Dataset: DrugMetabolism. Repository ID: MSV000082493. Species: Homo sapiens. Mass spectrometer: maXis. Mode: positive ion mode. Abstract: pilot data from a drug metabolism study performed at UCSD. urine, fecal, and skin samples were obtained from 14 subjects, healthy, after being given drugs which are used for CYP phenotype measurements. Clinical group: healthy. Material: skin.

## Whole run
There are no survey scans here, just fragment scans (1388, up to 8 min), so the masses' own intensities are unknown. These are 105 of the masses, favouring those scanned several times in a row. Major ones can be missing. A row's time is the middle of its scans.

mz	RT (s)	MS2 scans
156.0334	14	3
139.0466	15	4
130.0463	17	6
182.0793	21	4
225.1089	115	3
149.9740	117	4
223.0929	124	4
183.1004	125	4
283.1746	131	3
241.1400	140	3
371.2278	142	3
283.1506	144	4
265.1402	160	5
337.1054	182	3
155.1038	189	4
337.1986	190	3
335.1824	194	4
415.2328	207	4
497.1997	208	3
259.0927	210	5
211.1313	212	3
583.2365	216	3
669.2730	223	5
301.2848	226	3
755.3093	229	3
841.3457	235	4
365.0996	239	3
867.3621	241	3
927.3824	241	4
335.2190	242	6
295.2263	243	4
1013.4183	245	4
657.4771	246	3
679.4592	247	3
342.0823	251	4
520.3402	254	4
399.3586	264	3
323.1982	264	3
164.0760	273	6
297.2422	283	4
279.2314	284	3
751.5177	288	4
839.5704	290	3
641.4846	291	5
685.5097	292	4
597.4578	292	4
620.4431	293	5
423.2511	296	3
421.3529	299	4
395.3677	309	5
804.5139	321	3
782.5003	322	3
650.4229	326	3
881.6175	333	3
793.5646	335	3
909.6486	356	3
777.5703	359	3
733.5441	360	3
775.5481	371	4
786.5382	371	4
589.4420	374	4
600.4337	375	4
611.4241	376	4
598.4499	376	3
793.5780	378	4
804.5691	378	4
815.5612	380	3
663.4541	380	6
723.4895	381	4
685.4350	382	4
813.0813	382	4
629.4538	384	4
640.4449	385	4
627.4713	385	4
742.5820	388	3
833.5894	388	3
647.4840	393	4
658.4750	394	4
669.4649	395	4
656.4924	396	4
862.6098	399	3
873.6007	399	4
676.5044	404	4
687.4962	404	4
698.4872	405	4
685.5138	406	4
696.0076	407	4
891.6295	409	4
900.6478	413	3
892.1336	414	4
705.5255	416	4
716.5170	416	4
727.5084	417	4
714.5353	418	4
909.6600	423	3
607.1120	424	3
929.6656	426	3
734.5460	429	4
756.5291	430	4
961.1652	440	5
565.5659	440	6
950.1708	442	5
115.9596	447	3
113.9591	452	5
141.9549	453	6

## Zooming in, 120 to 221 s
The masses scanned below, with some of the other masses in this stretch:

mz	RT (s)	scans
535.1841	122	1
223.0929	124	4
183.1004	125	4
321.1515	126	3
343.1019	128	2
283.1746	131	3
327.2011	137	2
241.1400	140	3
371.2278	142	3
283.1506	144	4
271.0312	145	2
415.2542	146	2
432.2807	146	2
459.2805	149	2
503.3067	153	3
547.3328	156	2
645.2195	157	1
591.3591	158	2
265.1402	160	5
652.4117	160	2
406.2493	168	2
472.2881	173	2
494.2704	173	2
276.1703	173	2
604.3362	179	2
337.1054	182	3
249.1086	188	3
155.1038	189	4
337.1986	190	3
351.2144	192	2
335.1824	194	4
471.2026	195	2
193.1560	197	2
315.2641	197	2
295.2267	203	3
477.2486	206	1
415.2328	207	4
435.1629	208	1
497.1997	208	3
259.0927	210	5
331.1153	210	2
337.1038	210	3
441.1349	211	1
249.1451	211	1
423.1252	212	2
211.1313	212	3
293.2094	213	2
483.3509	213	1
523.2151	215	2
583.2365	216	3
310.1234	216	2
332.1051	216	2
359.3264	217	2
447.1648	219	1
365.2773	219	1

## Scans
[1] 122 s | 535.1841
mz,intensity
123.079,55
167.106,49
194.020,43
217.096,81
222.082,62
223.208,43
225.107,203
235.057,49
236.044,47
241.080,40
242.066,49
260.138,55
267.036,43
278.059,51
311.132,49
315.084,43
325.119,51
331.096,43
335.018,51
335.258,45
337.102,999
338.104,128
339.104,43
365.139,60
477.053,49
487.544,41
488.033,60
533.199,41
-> Best ion formula, uncertain: C25H26F3N4O6+. This scan alone may not settle the call.
Annotated peaks: 242.066 C10H12NO6+

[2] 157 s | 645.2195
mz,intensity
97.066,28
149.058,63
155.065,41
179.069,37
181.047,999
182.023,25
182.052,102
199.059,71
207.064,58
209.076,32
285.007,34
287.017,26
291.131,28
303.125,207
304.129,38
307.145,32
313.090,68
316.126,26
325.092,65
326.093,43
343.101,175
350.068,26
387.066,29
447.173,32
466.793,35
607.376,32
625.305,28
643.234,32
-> C32H37O14+; most likely C32H36O14 as [M+H]+. No structure assigned.
Annotated peaks: 149.058 C9H9O2+; 181.047 C9H9O4+; 199.059 C9H11O5+; 207.064 C11H11O4+; 303.125 C10H23O10+; 313.090 C14H17O8+; 325.092 C15H17O8+; 343.101 C15H19O9+

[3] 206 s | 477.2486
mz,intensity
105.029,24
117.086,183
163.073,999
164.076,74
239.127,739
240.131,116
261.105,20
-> Best ion formula, uncertain: C26H37O8+. This scan alone may not settle the call. Some main peaks are unassigned, so the spectrum may be mixed.

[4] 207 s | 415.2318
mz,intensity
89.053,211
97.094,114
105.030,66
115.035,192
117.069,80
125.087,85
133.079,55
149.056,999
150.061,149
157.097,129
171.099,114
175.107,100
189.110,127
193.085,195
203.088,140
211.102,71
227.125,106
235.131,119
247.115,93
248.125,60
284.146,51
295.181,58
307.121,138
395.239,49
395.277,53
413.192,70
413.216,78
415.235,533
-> Composition C21H35O8+; not identified further. This scan alone may not settle the call. Some main peaks are unassigned, so the spectrum may be mixed.

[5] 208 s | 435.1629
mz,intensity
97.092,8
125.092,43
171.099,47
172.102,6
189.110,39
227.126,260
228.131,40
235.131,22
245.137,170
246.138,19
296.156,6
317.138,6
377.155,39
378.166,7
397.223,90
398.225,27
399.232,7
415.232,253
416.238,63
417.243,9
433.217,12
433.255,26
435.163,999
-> Best ion formula, uncertain: C20H28NaO9+. This scan alone may not settle the call.
Annotated peaks: 125.092 C6H14NaO+; 189.110 C9H17O4+; 435.163 C20H28NaO9+ precursor

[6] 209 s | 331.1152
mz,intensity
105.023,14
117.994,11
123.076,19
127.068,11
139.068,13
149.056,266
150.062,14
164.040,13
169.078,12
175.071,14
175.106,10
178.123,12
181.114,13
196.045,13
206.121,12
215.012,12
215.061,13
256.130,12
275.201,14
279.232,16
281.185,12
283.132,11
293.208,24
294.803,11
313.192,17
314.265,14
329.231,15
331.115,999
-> Best ion formula, uncertain: C18H19O6+. This scan alone may not settle the call.

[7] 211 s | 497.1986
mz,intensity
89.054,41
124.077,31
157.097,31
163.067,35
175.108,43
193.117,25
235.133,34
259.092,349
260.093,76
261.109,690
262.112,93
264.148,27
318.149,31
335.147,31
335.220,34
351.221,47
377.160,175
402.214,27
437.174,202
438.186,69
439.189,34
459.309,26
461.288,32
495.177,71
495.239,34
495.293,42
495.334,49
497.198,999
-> Best ion formula, uncertain: C22H34NaO11+. This scan alone may not settle the call.
Annotated peaks: 175.108 C10H16NaO+; 235.133 C14H19O3+; 259.092 C13H16NaO4+; 377.160 C20H25O7+; 437.174 C20H30NaO9+; 497.198 C22H34NaO11+ precursor

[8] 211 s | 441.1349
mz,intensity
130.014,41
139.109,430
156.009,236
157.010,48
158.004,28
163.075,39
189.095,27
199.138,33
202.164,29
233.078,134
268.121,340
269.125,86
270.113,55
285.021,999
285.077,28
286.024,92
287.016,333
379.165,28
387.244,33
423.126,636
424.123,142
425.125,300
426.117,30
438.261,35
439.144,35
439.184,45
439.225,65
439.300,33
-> Best ion formula, uncertain: C19H26ClN4O4S+.
Annotated peaks: 130.014 C4H4NO4+; 285.021 C10H10ClN4O2S+; 423.126 C19H24ClN4O3S+

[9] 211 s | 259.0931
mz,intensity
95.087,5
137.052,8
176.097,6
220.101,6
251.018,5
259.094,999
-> Composition C13H16NaO4+; not identified further. This ion alone may not settle the call.

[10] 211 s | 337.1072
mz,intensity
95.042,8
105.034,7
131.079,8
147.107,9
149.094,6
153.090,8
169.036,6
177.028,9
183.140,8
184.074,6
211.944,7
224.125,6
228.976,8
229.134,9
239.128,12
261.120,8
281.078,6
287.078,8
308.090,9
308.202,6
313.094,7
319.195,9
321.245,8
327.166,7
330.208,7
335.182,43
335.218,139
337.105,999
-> Best ion formula, uncertain: C18H18NaO5+. This ion alone may not settle the call.

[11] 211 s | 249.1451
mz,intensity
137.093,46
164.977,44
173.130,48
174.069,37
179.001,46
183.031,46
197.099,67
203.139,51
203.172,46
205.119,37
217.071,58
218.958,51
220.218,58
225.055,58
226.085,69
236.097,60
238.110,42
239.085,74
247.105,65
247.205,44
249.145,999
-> Composition C13H22NaO3+; not identified further. This ion alone may not settle the call.

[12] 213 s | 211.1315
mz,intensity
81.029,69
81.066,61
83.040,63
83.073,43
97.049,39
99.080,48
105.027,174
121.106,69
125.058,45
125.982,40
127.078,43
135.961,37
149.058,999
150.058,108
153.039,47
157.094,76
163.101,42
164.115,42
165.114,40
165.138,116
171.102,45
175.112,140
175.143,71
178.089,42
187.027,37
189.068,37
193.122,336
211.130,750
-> Best ion formula, uncertain: C12H19O3+.
Annotated peaks: 99.080 C6H11O+; 125.058 C7H9O2+; 149.058 C9H9O2+; 171.102 C9H15O3+; 175.112 C12H15O+; 193.122 C12H17O2+; 211.130 C12H19O3+ precursor

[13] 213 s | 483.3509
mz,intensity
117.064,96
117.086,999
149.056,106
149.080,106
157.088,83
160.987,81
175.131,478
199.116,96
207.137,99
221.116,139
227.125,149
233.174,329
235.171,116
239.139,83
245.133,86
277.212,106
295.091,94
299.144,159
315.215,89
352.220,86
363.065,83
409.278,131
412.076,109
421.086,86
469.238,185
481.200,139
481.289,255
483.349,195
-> Best ion formula, uncertain: C24H51O9+.

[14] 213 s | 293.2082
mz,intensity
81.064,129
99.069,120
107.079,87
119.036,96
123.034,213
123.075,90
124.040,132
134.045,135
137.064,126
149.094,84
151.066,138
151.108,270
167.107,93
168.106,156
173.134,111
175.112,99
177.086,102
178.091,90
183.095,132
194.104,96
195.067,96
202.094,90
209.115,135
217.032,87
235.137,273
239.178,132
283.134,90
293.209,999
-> Best ion formula, uncertain: C18H29O3+. This scan alone may not settle the call.

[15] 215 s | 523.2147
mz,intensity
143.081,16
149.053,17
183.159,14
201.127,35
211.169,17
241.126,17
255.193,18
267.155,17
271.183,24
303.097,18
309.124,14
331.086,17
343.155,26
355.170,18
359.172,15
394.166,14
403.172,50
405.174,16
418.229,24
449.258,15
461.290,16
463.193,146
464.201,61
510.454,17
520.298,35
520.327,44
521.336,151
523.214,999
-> Best ion formula, uncertain: C24H36NaO11+.
Annotated peaks: 201.127 C14H17O+; 211.169 C13H23O2+; 241.126 C9H21O7+; 343.155 C13H27O10+; 359.172 C17H27O8+; 463.193 C22H32NaO9+; 523.214 C24H36NaO11+ precursor

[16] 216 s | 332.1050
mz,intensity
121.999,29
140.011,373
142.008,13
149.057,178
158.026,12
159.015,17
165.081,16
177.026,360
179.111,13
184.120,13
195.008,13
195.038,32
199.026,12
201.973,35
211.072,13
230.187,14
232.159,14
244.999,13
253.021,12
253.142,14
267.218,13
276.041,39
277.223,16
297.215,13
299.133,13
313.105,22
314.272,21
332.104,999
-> Best ion formula, uncertain: C12H24NNaO4PS+. This ion alone may not settle the call.

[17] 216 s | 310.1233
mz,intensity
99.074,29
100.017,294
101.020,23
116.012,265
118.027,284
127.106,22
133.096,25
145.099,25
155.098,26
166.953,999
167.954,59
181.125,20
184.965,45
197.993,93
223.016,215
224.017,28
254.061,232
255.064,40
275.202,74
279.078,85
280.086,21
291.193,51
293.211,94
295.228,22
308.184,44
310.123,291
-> C12H25NO4PS+; most likely C12H24NO4PS as [M+H]+. No structure assigned.
Annotated peaks: 118.027 C7H4NO+; 223.016 C7H12O4PS+; 254.061 C8H17NO4PS+; 279.078 C11H20O4PS+; 310.123 C12H25NO4PS+ precursor

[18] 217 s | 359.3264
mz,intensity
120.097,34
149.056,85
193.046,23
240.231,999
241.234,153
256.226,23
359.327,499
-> [M]+ of C20H43N2O3; probably CCCCCCCCCCCC(=O)NCCC[N+](C)(C)CC(O)CO or a near isomer.
Annotated peaks: 240.231 C15H30NO+; 359.327 C20H43N2O3+ precursor

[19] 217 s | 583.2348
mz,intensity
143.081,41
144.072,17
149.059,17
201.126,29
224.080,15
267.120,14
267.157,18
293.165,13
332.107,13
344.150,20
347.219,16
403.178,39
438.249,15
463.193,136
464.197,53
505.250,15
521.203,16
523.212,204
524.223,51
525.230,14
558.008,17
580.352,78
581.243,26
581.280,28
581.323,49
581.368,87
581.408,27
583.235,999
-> Best ion formula, uncertain: C26H40NaO13+.
Annotated peaks: 149.059 C9H9O2+; 403.178 C15H31O12+; 523.212 C24H36NaO11+; 583.235 C26H40NaO13+ precursor

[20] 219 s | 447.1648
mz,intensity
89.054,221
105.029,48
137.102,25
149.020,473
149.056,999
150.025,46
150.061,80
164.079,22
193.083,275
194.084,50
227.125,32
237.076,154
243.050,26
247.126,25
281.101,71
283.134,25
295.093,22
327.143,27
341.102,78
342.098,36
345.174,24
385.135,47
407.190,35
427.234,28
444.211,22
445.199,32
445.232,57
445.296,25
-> Best ion formula, uncertain: C23H27O9+. This scan alone may not settle the call. Some main peaks are unassigned, so the spectrum may be mixed.

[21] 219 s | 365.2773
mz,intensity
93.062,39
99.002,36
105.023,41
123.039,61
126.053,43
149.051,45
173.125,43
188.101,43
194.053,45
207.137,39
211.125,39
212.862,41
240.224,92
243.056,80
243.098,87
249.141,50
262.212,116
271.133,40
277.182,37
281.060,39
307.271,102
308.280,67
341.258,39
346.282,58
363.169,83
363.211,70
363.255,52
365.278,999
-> Best ion formula, uncertain: C19H38N2NaO3+. This scan alone may not settle the call.

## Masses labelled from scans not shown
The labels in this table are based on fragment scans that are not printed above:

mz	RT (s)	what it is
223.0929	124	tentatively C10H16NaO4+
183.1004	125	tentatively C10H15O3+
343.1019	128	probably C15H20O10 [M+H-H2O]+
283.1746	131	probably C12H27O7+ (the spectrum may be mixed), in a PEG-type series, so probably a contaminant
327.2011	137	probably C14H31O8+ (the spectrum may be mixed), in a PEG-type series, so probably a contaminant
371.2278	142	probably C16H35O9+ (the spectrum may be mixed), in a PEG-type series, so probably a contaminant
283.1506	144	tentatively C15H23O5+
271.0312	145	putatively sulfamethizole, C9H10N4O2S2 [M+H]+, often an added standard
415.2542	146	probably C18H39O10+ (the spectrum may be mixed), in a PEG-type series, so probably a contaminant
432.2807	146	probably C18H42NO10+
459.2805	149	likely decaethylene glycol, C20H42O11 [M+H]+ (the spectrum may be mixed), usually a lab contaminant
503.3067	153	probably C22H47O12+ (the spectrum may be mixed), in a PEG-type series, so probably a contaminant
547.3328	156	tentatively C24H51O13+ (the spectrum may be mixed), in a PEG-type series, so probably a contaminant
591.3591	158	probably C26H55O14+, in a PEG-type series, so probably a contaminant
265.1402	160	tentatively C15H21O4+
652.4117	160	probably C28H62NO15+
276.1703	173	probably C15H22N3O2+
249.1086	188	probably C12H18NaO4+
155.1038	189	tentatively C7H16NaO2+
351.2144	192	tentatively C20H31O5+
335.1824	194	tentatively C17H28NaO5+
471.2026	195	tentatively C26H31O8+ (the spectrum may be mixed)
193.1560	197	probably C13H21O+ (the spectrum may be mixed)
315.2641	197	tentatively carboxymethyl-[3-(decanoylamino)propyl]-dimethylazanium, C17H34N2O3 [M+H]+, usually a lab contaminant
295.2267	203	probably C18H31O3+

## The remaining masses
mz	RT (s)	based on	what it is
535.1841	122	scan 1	tentatively C25H26F3N4O6+
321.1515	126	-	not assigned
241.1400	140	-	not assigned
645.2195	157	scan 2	probably C32H36O14 [M+H]+
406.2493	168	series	probably a PEG-type polymer or detergent, one of a series with steps of C2H4O
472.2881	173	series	probably a PEG-type polymer or detergent, one of a series with steps of C2H4O
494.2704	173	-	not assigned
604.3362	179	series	probably a PEG-type polymer or detergent, one of a series with steps of C2H4O
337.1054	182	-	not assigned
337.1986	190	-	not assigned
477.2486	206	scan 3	tentatively C26H37O8+ (the spectrum may be mixed)
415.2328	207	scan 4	probably C21H35O8+ (the spectrum may be mixed)
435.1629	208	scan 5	tentatively C20H28NaO9+
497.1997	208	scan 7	tentatively C22H34NaO11+
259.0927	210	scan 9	probably C13H16NaO4+
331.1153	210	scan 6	tentatively C18H19O6+
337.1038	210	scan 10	tentatively C18H18NaO5+
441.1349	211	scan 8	tentatively C19H26ClN4O4S+
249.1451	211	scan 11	probably C13H22NaO3+
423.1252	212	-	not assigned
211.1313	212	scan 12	tentatively C12H19O3+
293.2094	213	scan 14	tentatively C18H29O3+
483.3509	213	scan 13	tentatively C24H51O9+
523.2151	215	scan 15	tentatively C24H36NaO11+
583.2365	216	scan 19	tentatively C26H40NaO13+
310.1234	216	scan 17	probably C12H24NO4PS [M+H]+
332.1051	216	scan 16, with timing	probably [M+Na]+ of the molecule that gives 310.1234 (C12H24NO4PS)
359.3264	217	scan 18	likely CCCCCCCCCCCC(=O)NCCC[N+](C)(C)CC(O)CO or an isomer, C20H43N2O3 [M]+, usually a lab contaminant
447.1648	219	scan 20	tentatively C23H27O9+ (the spectrum may be mixed)
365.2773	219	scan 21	tentatively C19H38N2NaO3+

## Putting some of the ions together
- At 216 s, 2 masses probably come from one molecule, C12H24NO4PS: 310.1234 [M+H]+ and 332.1051 [M+Na]+.